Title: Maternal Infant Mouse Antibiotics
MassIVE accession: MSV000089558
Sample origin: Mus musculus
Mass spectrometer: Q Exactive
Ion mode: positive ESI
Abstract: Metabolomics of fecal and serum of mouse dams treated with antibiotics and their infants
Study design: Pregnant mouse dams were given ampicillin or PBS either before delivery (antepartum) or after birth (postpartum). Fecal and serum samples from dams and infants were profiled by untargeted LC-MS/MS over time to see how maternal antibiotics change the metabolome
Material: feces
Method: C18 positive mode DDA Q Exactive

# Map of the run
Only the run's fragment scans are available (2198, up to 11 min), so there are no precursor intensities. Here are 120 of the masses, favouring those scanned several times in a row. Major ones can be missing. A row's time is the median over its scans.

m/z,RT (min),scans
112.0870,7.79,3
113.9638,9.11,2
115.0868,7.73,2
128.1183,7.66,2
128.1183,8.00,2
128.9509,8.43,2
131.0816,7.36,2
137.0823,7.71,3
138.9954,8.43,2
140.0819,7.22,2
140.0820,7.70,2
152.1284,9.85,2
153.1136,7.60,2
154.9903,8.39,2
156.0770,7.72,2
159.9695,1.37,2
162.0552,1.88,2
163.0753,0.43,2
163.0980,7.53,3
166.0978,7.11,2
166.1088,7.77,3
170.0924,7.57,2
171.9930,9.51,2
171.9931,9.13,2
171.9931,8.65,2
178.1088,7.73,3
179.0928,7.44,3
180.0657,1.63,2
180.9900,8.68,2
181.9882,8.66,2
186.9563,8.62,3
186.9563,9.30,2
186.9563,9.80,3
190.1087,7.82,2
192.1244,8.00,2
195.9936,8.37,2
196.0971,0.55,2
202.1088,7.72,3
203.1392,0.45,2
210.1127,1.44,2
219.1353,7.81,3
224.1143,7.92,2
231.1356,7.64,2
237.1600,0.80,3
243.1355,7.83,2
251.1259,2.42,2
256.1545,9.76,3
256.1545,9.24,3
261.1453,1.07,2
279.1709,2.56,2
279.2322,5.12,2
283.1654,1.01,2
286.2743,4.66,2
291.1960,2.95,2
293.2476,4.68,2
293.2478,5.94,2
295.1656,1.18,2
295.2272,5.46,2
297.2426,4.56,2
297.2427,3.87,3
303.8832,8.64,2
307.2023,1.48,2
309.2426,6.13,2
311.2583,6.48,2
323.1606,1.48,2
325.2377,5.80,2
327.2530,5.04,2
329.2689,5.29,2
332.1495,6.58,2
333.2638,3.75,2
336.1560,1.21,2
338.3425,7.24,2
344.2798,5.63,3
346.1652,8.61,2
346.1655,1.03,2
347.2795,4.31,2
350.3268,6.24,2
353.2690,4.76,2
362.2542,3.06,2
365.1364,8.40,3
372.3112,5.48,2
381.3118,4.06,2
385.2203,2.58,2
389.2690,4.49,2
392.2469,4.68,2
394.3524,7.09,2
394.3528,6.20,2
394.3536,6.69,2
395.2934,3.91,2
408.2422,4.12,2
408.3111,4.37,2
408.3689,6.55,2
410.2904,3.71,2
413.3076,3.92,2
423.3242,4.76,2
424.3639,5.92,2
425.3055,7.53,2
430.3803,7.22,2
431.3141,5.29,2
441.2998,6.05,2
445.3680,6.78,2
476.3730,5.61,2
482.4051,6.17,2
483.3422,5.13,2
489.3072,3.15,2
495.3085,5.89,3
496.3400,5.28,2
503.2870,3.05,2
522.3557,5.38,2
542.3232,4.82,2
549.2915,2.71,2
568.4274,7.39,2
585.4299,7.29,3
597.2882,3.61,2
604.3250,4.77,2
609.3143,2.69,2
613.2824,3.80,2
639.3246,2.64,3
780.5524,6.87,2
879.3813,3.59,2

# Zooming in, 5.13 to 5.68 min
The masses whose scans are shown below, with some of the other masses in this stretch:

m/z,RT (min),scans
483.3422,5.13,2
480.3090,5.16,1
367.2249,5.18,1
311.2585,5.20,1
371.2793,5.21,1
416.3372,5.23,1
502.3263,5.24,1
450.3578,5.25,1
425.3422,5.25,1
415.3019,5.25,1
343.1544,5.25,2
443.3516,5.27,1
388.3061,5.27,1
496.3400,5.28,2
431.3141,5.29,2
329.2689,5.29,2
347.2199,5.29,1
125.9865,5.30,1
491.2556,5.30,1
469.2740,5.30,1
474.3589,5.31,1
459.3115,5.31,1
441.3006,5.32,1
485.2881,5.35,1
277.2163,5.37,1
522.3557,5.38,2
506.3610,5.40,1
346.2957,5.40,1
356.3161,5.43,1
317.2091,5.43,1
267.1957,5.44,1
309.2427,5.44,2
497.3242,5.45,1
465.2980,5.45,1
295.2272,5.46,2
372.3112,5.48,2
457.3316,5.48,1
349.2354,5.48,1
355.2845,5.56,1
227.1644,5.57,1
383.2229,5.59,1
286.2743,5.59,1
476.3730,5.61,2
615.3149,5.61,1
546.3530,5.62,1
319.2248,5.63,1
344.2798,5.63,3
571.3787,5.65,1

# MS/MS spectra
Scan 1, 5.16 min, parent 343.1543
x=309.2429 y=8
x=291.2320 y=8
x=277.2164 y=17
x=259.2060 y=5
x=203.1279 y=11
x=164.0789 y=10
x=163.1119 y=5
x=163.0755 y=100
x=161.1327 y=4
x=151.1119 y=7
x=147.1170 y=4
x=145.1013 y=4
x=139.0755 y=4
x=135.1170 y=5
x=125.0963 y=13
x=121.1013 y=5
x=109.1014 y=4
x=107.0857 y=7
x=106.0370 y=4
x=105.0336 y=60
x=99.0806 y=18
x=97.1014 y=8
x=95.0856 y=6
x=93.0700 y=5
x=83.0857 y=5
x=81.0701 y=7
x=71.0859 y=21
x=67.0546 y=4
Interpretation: C20H23O5+; most likely C20H22O5 as [M+H]+. No structure assigned. Class: Benzene and substituted derivatives. This scan alone may not settle the call.
Assigned peaks: 163.1119 C11H15O+; 163.0755 C10H11O2+; 161.1327 C12H17+; 151.1119 C10H15O+; 147.1170 C11H15+; 135.1170 C10H15+; 125.0963 C8H13O+; 109.1014 C8H13+; 107.0857 C8H11+; 105.0336 C7H5O+; 99.0806 C6H11O+; 97.1014 C7H13+; 95.0856 C7H11+; 93.0700 C7H9+; 83.0857 C6H11+; 81.0701 C6H9+; 71.0859 C5H11+
Ranked candidates for C20H22O5 [M+H]+: Di(propylene glycol) dibenzoate, CC(COCC(C)OC(=O)c1ccccc1)OC(=O)c1ccccc1: 20%; 2-(2-benzoyloxypropoxy)propyl benzoate, CC(COC(=O)c1ccccc1)OCC(C)OC(=O)c1ccccc1: 10%; 1-(1-benzoyloxypropoxy)propyl benzoate, CCC(OC(=O)c1ccccc1)OC(CC)OC(=O)c1ccccc1: 9%; 3-(3-benzoyloxypropoxy)propyl benzoate, O=C(OCCCOCCCOC(=O)c1ccccc1)c1ccccc1: 9%; 2-(1-benzoyloxypropan-2-yloxy)propyl benzoate, CC(COC(=O)c1ccccc1)OC(C)COC(=O)c1ccccc1: 4%; other: 48%

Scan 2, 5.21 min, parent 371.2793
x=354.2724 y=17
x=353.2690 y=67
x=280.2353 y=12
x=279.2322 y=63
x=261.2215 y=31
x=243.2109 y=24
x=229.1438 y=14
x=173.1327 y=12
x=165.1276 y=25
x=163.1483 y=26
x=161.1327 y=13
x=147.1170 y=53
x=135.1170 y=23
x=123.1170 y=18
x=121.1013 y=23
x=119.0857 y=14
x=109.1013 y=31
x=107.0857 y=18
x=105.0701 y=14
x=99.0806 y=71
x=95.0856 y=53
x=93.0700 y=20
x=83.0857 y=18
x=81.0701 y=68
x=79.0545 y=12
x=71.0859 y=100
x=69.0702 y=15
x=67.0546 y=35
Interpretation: C21H39O5+; most likely C21H38O5 as [M+H]+. No structure assigned.
Assigned peaks: 353.2690 C21H37O4+ (loss of H2O); 279.2322 C18H31O2+ (loss of C3H8O3); 261.2215 C18H29O+; 243.2109 C18H27+; 229.1438 C12H21O4+; 173.1327 C13H17+; 165.1276 C11H17O+; 163.1483 C12H19+; 161.1327 C12H17+; 147.1170 C11H15+; 135.1170 C10H15+; 123.1170 C9H15+; 119.0857 C9H11+; 109.1013 C8H13+; 107.0857 C8H11+; 105.0701 C8H9+; 99.0806 C6H11O+; 95.0856 C7H11+; 93.0700 C7H9+; 83.0857 C6H11+; 81.0701 C6H9+; 79.0545 C6H7+; 71.0859 C5H11+; 69.0702 C5H9+; 67.0546 C5H7+

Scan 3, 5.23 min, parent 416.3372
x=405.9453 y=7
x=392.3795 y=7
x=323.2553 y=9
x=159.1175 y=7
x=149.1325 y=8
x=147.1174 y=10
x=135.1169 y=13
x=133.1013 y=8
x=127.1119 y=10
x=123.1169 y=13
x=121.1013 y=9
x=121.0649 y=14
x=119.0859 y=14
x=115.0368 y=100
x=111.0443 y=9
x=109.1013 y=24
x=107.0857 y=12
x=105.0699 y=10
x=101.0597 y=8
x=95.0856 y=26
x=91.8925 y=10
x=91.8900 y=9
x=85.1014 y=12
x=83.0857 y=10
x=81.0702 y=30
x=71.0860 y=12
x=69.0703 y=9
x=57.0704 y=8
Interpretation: Ion formula probably C23H46NO5+. This ion alone may not settle the call.
Assigned peaks: 159.1175 C12H15+; 149.1325 C11H17+; 147.1174 C11H15+; 135.1169 C10H15+; 133.1013 C10H13+; 127.1119 C8H15O+; 123.1169 C9H15+; 121.0649 C8H9O+; 119.0859 C9H11+; 111.0443 C6H7O2+; 109.1013 C8H13+; 107.0857 C8H11+; 105.0699 C8H9+; 101.0597 C5H9O2+; 95.0856 C7H11+; 85.1014 C6H13+; 83.0857 C6H11+; 81.0702 C6H9+; 71.0860 C5H11+; 69.0703 C5H9+; 57.0704 C4H9+

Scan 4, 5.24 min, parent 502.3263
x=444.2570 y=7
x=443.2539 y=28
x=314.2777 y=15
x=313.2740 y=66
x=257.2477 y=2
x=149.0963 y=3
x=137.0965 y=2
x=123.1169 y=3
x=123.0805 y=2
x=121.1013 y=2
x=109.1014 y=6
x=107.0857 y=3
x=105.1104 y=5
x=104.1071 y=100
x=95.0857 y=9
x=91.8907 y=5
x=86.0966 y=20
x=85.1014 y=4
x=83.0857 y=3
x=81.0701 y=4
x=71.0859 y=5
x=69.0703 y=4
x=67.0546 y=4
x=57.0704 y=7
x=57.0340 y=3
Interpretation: C24H50NNaO6P+; most likely C24H50NO6P as [M+Na]+. No structure assigned. Class: Glycerophospholipids.
Assigned peaks: 443.2539 C21H41NaO6P+ (loss of C3H9N); 313.2740 C19H37O3+; 109.1014 C8H13+; 104.1071 C5H14NO+; 95.0857 C7H11+; 86.0966 C5H12N+; 85.1014 C6H13+; 71.0859 C5H11+; 69.0703 C5H9+; 57.0704 C4H9+

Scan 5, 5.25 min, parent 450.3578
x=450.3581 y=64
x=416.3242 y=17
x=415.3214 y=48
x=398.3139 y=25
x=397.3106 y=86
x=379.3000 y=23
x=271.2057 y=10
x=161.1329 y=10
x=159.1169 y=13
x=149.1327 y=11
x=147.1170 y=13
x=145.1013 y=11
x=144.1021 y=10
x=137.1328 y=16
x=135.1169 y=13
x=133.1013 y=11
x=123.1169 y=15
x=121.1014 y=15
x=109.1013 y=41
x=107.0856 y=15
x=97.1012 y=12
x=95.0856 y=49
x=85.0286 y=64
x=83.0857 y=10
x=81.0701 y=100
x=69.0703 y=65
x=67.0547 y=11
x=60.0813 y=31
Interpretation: Ion formula probably C27H48NO4+.
Assigned peaks: 450.3581 C27H48NO4+ (precursor); 415.3214 C27H43O3+ (loss of H2O + NH3); 397.3106 C27H41O2+ (loss of 2 H2O + NH3); 379.3000 C27H39O+; 161.1329 C12H17+; 159.1169 C12H15+; 149.1327 C11H17+; 147.1170 C11H15+; 145.1013 C11H13+; 137.1328 C10H17+; 135.1169 C10H15+; 133.1013 C10H13+; 123.1169 C9H15+; 109.1013 C8H13+; 107.0856 C8H11+; 97.1012 C7H13+; 95.0856 C7H11+; 85.0286 C4H5O2+; 83.0857 C6H11+; 81.0701 C6H9+; 69.0703 C5H9+; 67.0547 C5H7+

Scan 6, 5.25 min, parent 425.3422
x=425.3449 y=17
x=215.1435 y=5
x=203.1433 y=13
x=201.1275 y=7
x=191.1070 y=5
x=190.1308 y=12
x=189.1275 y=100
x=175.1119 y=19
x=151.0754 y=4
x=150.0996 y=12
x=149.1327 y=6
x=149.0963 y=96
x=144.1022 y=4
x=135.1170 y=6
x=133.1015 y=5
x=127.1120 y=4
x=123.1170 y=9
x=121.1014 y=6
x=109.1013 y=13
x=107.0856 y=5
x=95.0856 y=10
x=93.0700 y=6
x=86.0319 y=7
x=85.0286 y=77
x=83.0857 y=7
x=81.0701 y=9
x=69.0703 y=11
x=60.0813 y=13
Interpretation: [M+H]+ of C29H44O2; a weak lead is alpha-Tocotrienol, CC(C)=CCCC(C)=CCCC(C)=CCCC1(C)CCc2c(C)c(O)c(C)c(C)c2O1 or something close to it. Class: Prenol lipids.
Assigned peaks: 425.3449 C29H45O2+ (precursor); 215.1435 C15H19O+; 203.1433 C14H19O+; 201.1275 C14H17O+; 191.1070 C12H15O2+; 189.1275 C13H17O+; 175.1119 C12H15O+; 151.0754 C9H11O2+; 149.1327 C11H17+; 149.0963 C10H13O+; 135.1170 C10H15+; 133.1015 C10H13+; 127.1120 C8H15O+; 123.1170 C9H15+; 109.1013 C8H13+; 107.0856 C8H11+; 95.0856 C7H11+; 93.0700 C7H9+; 85.0286 C4H5O2+; 83.0857 C6H11+; 81.0701 C6H9+; 69.0703 C5H9+
Ranked candidates for C29H44O2 [M+H]+: alpha-Tocotrienol, CC(C)=CCCC(C)=CCCC(C)=CCCC1(C)CCc2c(C)c(O)c(C)c(C)c2O1: 28%; CC(=CCCC(C)=CCCC(C)=CCCC1(C)CCc2c(C)cc(C)c(C)c2O1)CO (in silico): 10%; other: 62%

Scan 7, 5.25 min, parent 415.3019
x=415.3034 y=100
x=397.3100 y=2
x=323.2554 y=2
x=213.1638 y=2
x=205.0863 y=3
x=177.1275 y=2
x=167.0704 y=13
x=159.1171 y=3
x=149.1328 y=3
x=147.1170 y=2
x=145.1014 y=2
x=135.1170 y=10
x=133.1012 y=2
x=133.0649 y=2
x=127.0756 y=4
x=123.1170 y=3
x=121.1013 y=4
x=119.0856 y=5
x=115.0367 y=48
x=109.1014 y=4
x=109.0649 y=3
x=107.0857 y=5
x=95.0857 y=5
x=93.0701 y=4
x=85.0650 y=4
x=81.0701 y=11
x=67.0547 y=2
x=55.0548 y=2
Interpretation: C21H44NaO6+; most likely C21H44O6 as [M+Na]+. No structure assigned. This scan alone may not settle the call.
Assigned peaks: 415.3034 C21H44NaO6+ (precursor); 323.2554 C18H36NaO3+ (loss of C3H8O3); 213.1638 C16H21+; 177.1275 C12H17O+; 159.1171 C12H15+; 149.1328 C11H17+; 147.1170 C11H15+; 145.1014 C11H13+; 135.1170 C10H15+; 133.1012 C10H13+; 133.0649 C9H9O+; 127.0756 C7H11O2+; 123.1170 C9H15+; 119.0856 C9H11+; 115.0367 C3H8NaO3+; 109.1014 C8H13+; 109.0649 C7H9O+; 107.0857 C8H11+; 95.0857 C7H11+; 93.0701 C7H9+; 85.0650 C5H9O+; 81.0701 C6H9+; 67.0547 C5H7+; 55.0548 C4H7+

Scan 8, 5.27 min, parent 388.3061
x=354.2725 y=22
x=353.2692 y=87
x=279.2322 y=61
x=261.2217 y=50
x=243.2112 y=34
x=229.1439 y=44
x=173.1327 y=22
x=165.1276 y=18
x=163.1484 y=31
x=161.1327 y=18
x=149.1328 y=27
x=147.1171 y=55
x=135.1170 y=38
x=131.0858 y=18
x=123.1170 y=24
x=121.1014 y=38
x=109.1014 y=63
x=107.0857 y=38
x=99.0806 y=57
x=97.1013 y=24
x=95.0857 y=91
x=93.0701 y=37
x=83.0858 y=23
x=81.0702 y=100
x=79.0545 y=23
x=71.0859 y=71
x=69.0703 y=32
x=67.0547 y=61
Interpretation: Appears at about the same time as scan 2, and the two masses fit one molecule, C21H38O5, as [M+H]+ there and [M+NH4]+ here. That would make the ion C21H42NO5+.
Assigned peaks: 353.2692 C21H37O4+ (loss of H2O + NH3); 279.2322 C18H31O2+; 261.2217 C18H29O+; 243.2112 C18H27+; 229.1439 C12H21O4+; 173.1327 C13H17+; 165.1276 C11H17O+; 163.1484 C12H19+; 161.1327 C12H17+; 149.1328 C11H17+; 147.1171 C11H15+; 135.1170 C10H15+; 131.0858 C10H11+; 123.1170 C9H15+; 109.1014 C8H13+; 107.0857 C8H11+; 99.0806 C6H11O+; 97.1013 C7H13+; 95.0857 C7H11+; 93.0701 C7H9+; 83.0858 C6H11+; 81.0702 C6H9+; 79.0545 C6H7+; 71.0859 C5H11+; 69.0703 C5H9+; 67.0547 C5H7+

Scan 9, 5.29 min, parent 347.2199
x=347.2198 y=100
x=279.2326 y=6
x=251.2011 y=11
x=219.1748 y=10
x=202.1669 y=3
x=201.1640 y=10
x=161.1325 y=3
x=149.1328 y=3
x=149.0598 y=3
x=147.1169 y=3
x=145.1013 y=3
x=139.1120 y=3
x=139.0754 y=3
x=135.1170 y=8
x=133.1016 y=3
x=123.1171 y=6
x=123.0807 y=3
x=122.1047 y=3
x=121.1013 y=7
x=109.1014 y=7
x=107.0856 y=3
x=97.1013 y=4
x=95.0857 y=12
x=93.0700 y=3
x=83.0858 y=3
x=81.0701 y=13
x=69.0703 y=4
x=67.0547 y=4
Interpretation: Ion formula probably C19H32NaO4+.
Assigned peaks: 347.2198 C19H32NaO4+ (precursor); 279.2326 C18H31O2+ (loss of CHNaO2); 251.2011 C16H27O2+ (loss of C3H5NaO2); 219.1748 C15H23O+; 201.1640 C15H21+; 161.1325 C12H17+; 149.1328 C11H17+; 149.0598 C9H9O2+; 147.1169 C11H15+; 145.1013 C11H13+; 139.1120 C9H15O+; 139.0754 C8H11O2+; 135.1170 C10H15+; 133.1016 C10H13+; 123.1171 C9H15+; 123.0807 C8H11O+; 109.1014 C8H13+; 107.0856 C8H11+; 97.1013 C7H13+; 95.0857 C7H11+; 93.0700 C7H9+; 83.0858 C6H11+; 81.0701 C6H9+; 69.0703 C5H9+; 67.0547 C5H7+

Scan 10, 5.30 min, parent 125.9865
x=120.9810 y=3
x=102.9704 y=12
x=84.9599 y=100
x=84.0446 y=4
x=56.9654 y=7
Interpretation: Reads as calcium adduct ion (CaC3H4NO2+).

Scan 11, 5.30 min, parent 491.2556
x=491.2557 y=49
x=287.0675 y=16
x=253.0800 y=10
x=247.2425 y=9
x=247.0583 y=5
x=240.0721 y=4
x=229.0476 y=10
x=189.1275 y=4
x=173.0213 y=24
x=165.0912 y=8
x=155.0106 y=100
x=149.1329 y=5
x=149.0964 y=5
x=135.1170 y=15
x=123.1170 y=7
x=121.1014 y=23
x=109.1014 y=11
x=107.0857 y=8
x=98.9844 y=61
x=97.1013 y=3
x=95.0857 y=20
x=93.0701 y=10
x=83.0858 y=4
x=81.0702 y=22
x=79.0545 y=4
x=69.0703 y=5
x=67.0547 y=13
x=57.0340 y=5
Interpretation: C24H40N2NaO5S+; most likely C24H40N2O5S as [M+Na]+. No structure assigned. This ion alone may not settle the call.
Assigned peaks: 491.2557 C24H40N2NaO5S+ (precursor); 287.0675 C9H16N2NaO5S+; 247.2425 C18H31+; 229.0476 C11H10NaO4+; 173.0213 C8H6NaO3+; 165.0912 C10H13O2+; 149.1329 C11H17+; 149.0964 C10H13O+; 135.1170 C10H15+; 123.1170 C9H15+; 109.1014 C8H13+; 107.0857 C8H11+; 95.0857 C7H11+; 93.0701 C7H9+; 83.0858 C6H11+; 81.0702 C6H9+; 69.0703 C5H9+; 67.0547 C5H7+; 57.0340 C3H5O+

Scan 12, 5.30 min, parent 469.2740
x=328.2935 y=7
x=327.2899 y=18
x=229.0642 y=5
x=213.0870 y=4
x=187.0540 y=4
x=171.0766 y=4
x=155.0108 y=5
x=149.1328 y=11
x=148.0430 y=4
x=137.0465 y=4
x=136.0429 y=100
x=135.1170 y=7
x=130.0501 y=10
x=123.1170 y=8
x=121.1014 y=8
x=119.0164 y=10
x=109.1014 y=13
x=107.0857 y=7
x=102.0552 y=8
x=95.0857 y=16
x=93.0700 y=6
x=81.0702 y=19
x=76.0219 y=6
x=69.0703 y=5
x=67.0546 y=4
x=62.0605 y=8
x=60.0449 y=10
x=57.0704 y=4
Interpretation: Elutes with scan 11, and the two masses fit one molecule, C24H40N2O5S, as [M+Na]+ there and [M+H]+ here. So this ion is probably C24H41N2O5S+.
Assigned peaks: 327.2899 C20H39O3+; 171.0766 C7H11N2O3+; 149.1328 C11H17+; 136.0429 C4H10NO2S+; 135.1170 C10H15+; 130.0501 C5H8NO3+; 123.1170 C9H15+; 119.0164 C4H7O2S+; 109.1014 C8H13+; 107.0857 C8H11+; 102.0552 C4H8NO2+; 95.0857 C7H11+; 93.0700 C7H9+; 81.0702 C6H9+; 76.0219 C2H6NS+; 69.0703 C5H9+; 67.0546 C5H7+; 62.0605 C2H8NO+; 60.0449 C2H6NO+
Ranked candidates for C24H40N2O5S [M+H]+: COC(=O)C(CSCC=C(C)CCC=C(C)CCC=C(C)C)NC(=O)C(CO)NC(C)=O (in silico): 17%; other: 83%

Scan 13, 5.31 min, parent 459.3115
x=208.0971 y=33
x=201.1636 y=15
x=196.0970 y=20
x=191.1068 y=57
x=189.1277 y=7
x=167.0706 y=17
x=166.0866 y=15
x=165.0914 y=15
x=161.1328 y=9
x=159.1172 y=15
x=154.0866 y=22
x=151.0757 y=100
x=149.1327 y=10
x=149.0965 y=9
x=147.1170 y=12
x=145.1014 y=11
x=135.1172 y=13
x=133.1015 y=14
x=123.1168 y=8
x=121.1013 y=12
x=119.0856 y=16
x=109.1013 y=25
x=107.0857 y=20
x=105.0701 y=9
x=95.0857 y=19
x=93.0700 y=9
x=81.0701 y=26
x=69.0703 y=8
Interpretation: Ion formula probably C28H43O5+. Class: Prenol lipids. This scan alone may not settle the call.
Assigned peaks: 201.1636 C15H21+; 191.1068 C12H15O2+; 189.1277 C13H17O+; 167.0706 C9H11O3+; 165.0914 C10H13O2+; 161.1328 C12H17+; 159.1172 C12H15+; 151.0757 C9H11O2+; 149.1327 C11H17+; 149.0965 C10H13O+; 147.1170 C11H15+; 145.1014 C11H13+; 135.1172 C10H15+; 133.1015 C10H13+; 123.1168 C9H15+; 119.0856 C9H11+; 109.1013 C8H13+; 107.0857 C8H11+; 105.0701 C8H9+; 95.0857 C7H11+; 93.0700 C7H9+; 81.0701 C6H9+; 69.0703 C5H9+

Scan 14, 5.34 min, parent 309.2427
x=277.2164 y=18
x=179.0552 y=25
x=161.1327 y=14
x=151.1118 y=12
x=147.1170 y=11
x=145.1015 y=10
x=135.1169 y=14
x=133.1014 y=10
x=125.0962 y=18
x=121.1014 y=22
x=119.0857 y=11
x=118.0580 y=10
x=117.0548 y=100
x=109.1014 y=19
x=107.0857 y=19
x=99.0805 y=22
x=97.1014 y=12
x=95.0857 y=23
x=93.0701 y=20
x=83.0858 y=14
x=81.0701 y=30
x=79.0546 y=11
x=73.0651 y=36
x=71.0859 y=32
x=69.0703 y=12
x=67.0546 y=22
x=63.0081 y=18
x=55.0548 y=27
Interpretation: Ion formula C19H33O3+; adduct and structure open.
Assigned peaks: 277.2164 C18H29O2+ (loss of CH4O); 161.1327 C12H17+; 151.1118 C10H15O+; 147.1170 C11H15+; 145.1015 C11H13+; 135.1169 C10H15+; 133.1014 C10H13+; 125.0962 C8H13O+; 119.0857 C9H11+; 117.0548 C5H9O3+; 109.1014 C8H13+; 107.0857 C8H11+; 99.0805 C6H11O+; 97.1014 C7H13+; 95.0857 C7H11+; 93.0701 C7H9+; 83.0858 C6H11+; 81.0701 C6H9+; 79.0546 C6H7+; 73.0651 C4H9O+; 71.0859 C5H11+; 69.0703 C5H9+; 67.0546 C5H7+; 63.0081 CH3O3+; 55.0548 C4H7+

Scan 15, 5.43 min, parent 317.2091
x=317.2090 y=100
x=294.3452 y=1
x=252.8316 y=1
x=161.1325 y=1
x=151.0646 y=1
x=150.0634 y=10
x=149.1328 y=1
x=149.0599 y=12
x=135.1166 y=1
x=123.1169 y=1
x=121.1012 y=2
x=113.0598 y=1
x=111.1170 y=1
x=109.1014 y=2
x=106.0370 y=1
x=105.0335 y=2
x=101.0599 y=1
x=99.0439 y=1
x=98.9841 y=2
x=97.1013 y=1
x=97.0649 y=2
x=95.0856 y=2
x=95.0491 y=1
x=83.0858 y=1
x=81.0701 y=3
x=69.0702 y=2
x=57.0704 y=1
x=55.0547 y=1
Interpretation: Ion formula C18H30NaO3+; adduct and structure open. This ion alone may not settle the call.
Assigned peaks: 317.2090 C18H30NaO3+ (precursor); 161.1325 C12H17+; 149.1328 C11H17+; 149.0599 C9H9O2+; 135.1166 C10H15+; 123.1169 C9H15+; 113.0598 C6H9O2+; 111.1170 C8H15+; 109.1014 C8H13+; 105.0335 C7H5O+; 101.0599 C5H9O2+; 99.0439 C5H7O2+; 97.1013 C7H13+; 97.0649 C6H9O+; 95.0856 C7H11+; 95.0491 C6H7O+; 83.0858 C6H11+; 81.0701 C6H9+; 69.0702 C5H9+; 57.0704 C4H9+; 55.0547 C4H7+

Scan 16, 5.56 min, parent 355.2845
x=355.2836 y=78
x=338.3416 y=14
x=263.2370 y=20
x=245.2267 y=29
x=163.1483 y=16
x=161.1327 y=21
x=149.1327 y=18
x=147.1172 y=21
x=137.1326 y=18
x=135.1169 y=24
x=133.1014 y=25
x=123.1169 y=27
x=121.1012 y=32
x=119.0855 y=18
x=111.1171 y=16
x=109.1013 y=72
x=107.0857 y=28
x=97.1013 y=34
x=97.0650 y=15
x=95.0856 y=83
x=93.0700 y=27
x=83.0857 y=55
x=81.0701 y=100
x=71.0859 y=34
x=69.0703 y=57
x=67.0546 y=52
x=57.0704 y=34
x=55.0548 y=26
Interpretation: Ion formula C21H39O4+; adduct and structure open. Class: Fatty Acyls.
Assigned peaks: 355.2836 C21H39O4+ (precursor); 263.2370 C18H31O+ (loss of C3H8O3); 245.2267 C18H29+; 163.1483 C12H19+; 161.1327 C12H17+; 149.1327 C11H17+; 147.1172 C11H15+; 137.1326 C10H17+; 135.1169 C10H15+; 133.1014 C10H13+; 123.1169 C9H15+; 119.0855 C9H11+; 111.1171 C8H15+; 109.1013 C8H13+; 107.0857 C8H11+; 97.1013 C7H13+; 97.0650 C6H9O+; 95.0856 C7H11+; 93.0700 C7H9+; 83.0857 C6H11+; 81.0701 C6H9+; 71.0859 C5H11+; 69.0703 C5H9+; 67.0546 C5H7+; 57.0704 C4H9+; 55.0548 C4H7+

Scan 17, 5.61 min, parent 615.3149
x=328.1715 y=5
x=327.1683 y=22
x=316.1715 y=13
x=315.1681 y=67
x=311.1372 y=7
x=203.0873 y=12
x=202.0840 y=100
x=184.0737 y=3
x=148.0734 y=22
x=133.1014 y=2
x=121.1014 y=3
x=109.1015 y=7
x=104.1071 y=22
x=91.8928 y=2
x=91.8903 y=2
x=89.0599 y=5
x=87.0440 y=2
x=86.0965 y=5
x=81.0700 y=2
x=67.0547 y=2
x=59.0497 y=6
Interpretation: C33H44N4NaO6+; most likely C33H44N4O6 as [M+Na]+. No structure assigned. Class: Tetrapyrroles and derivatives.
Assigned peaks: 327.1683 C17H24N2NaO3+; 315.1681 C16H24N2NaO3+; 311.1372 C16H20N2NaO3+; 202.0840 C10H13NNaO2+; 148.0734 C7H11NNaO+; 109.1015 C8H13+; 104.1071 C5H14NO+; 86.0965 C5H12N+; 59.0497 C3H7O+
Ranked candidates for C33H44N4O6 [M+Na]+: C=CC1=C(C)C(Cc2[nH]c(CC3=C(CCC(=O)O)C(C)C(=CC4NC(=O)C(C)C4CC)N3)c(CCC(=O)O)c2C)NC1=O: 14%; other: 86%

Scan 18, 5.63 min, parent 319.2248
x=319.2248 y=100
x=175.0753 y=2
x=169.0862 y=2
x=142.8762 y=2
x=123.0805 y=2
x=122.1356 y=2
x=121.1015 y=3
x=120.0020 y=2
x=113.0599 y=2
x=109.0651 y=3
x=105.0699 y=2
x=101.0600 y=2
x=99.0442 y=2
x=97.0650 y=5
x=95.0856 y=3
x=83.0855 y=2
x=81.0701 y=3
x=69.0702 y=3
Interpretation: Ion formula C18H32NaO3+; adduct and structure open. This ion alone may not settle the call.
Assigned peaks: 319.2248 C18H32NaO3+ (precursor); 169.0862 C9H13O3+; 123.0805 C8H11O+; 113.0599 C6H9O2+; 109.0651 C7H9O+; 105.0699 C8H9+; 101.0600 C5H9O2+; 99.0442 C5H7O2+; 97.0650 C6H9O+; 95.0856 C7H11+; 83.0855 C6H11+; 81.0701 C6H9+; 69.0702 C5H9+

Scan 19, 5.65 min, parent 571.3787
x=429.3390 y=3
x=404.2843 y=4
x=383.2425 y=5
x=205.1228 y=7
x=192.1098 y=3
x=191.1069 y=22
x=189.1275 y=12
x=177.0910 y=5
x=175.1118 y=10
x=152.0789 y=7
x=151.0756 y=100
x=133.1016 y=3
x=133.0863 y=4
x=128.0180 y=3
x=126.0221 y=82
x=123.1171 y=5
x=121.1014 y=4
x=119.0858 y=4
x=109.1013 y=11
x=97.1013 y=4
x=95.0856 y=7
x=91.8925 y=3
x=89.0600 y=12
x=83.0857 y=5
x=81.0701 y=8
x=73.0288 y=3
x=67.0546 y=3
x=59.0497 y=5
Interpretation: C30H55N2O6S+; most likely C30H51NO6S as [M+NH4]+. No structure assigned. Class: Prenol lipids.
Assigned peaks: 404.2843 C21H42NO4S+; 383.2425 C21H35O6+; 205.1228 C13H17O2+; 191.1069 C12H15O2+; 189.1275 C13H17O+; 177.0910 C11H13O2+; 175.1118 C12H15O+; 151.0756 C9H11O2+; 126.0221 C2H8NO3S+; 123.1171 C9H15+; 109.1013 C8H13+; 95.0856 C7H11+; 83.0857 C6H11+; 81.0701 C6H9+; 59.0497 C3H7O+
Ranked candidates for C30H51NO6S [M+NH4]+: Cc1c(O)cc2c(c1C)OC(C)(CCCC(C)CCCC(C)CCCC(C)C(=O)NCCS(=O)(=O)O)CC2 (in silico): 15%; other: 85%

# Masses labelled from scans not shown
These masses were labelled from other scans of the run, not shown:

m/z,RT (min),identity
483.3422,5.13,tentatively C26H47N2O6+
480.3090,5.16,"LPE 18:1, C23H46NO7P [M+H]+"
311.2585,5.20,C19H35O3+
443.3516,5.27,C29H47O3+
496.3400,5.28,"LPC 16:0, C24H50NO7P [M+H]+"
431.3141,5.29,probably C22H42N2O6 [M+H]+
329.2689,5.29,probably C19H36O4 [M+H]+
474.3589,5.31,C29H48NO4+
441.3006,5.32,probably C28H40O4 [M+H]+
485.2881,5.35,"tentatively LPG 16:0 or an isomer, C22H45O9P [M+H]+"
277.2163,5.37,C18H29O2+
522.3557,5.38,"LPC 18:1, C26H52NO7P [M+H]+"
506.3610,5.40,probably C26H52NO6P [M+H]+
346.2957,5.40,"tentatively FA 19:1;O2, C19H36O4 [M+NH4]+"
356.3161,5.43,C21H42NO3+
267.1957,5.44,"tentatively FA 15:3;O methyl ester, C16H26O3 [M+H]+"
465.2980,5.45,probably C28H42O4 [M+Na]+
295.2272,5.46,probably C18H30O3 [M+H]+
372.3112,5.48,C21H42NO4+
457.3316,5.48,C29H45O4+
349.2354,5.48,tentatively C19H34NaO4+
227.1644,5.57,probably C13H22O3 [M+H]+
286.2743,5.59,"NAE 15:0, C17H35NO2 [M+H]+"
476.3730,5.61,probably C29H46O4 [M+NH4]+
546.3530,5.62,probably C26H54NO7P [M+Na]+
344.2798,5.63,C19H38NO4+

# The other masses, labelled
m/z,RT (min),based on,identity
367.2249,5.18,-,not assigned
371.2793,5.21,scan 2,probably C21H38O5 [M+H]+
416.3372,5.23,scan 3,tentatively C23H46NO5+
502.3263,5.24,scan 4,probably C24H50NO6P [M+Na]+
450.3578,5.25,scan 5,tentatively C27H48NO4+
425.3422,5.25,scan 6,"tentatively alpha-Tocotrienol or an isomer, C29H44O2 [M+H]+"
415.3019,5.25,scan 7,probably C21H44O6 [M+Na]+
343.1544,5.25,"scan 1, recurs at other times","probably C20H22O5 [M+H]+ (perhaps background, or a peak's tail)"
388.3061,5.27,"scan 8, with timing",probably [M+NH4]+ of the molecule that gives 371.2793 (C21H38O5)
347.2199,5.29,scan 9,tentatively C19H32NaO4+
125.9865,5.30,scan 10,probably a calcium adduct ion
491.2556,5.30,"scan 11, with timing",probably [M+Na]+ of the molecule that gives 469.2740 (C24H40N2O5S)
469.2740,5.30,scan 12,probably C24H40N2O5S [M+H]+
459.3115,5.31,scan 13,tentatively C28H43O5+
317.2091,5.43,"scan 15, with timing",probably [M+Na]+ of the molecule that gives 295.2272 (C18H30O3)
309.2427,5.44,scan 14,C19H33O3+
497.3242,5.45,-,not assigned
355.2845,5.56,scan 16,C21H39O4+
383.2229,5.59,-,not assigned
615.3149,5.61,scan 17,probably C33H44N4O6 [M+Na]+
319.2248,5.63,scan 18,probably C18H32NaO3+
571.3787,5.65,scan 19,probably C30H51NO6S [M+NH4]+

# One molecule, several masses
- At 5.21 min, 2 masses probably come from one molecule, C21H38O5: 371.2793 [M+H]+ and 388.3061 [M+NH4]+.
- At 5.30 min, 2 masses probably come from one molecule, C24H40N2O5S: 469.2740 [M+H]+ and 491.2556 [M+Na]+.
- At 5.46 min, 2 masses probably come from one molecule, C18H30O3: 295.2272 [M+H]+ and 317.2091 [M+Na]+.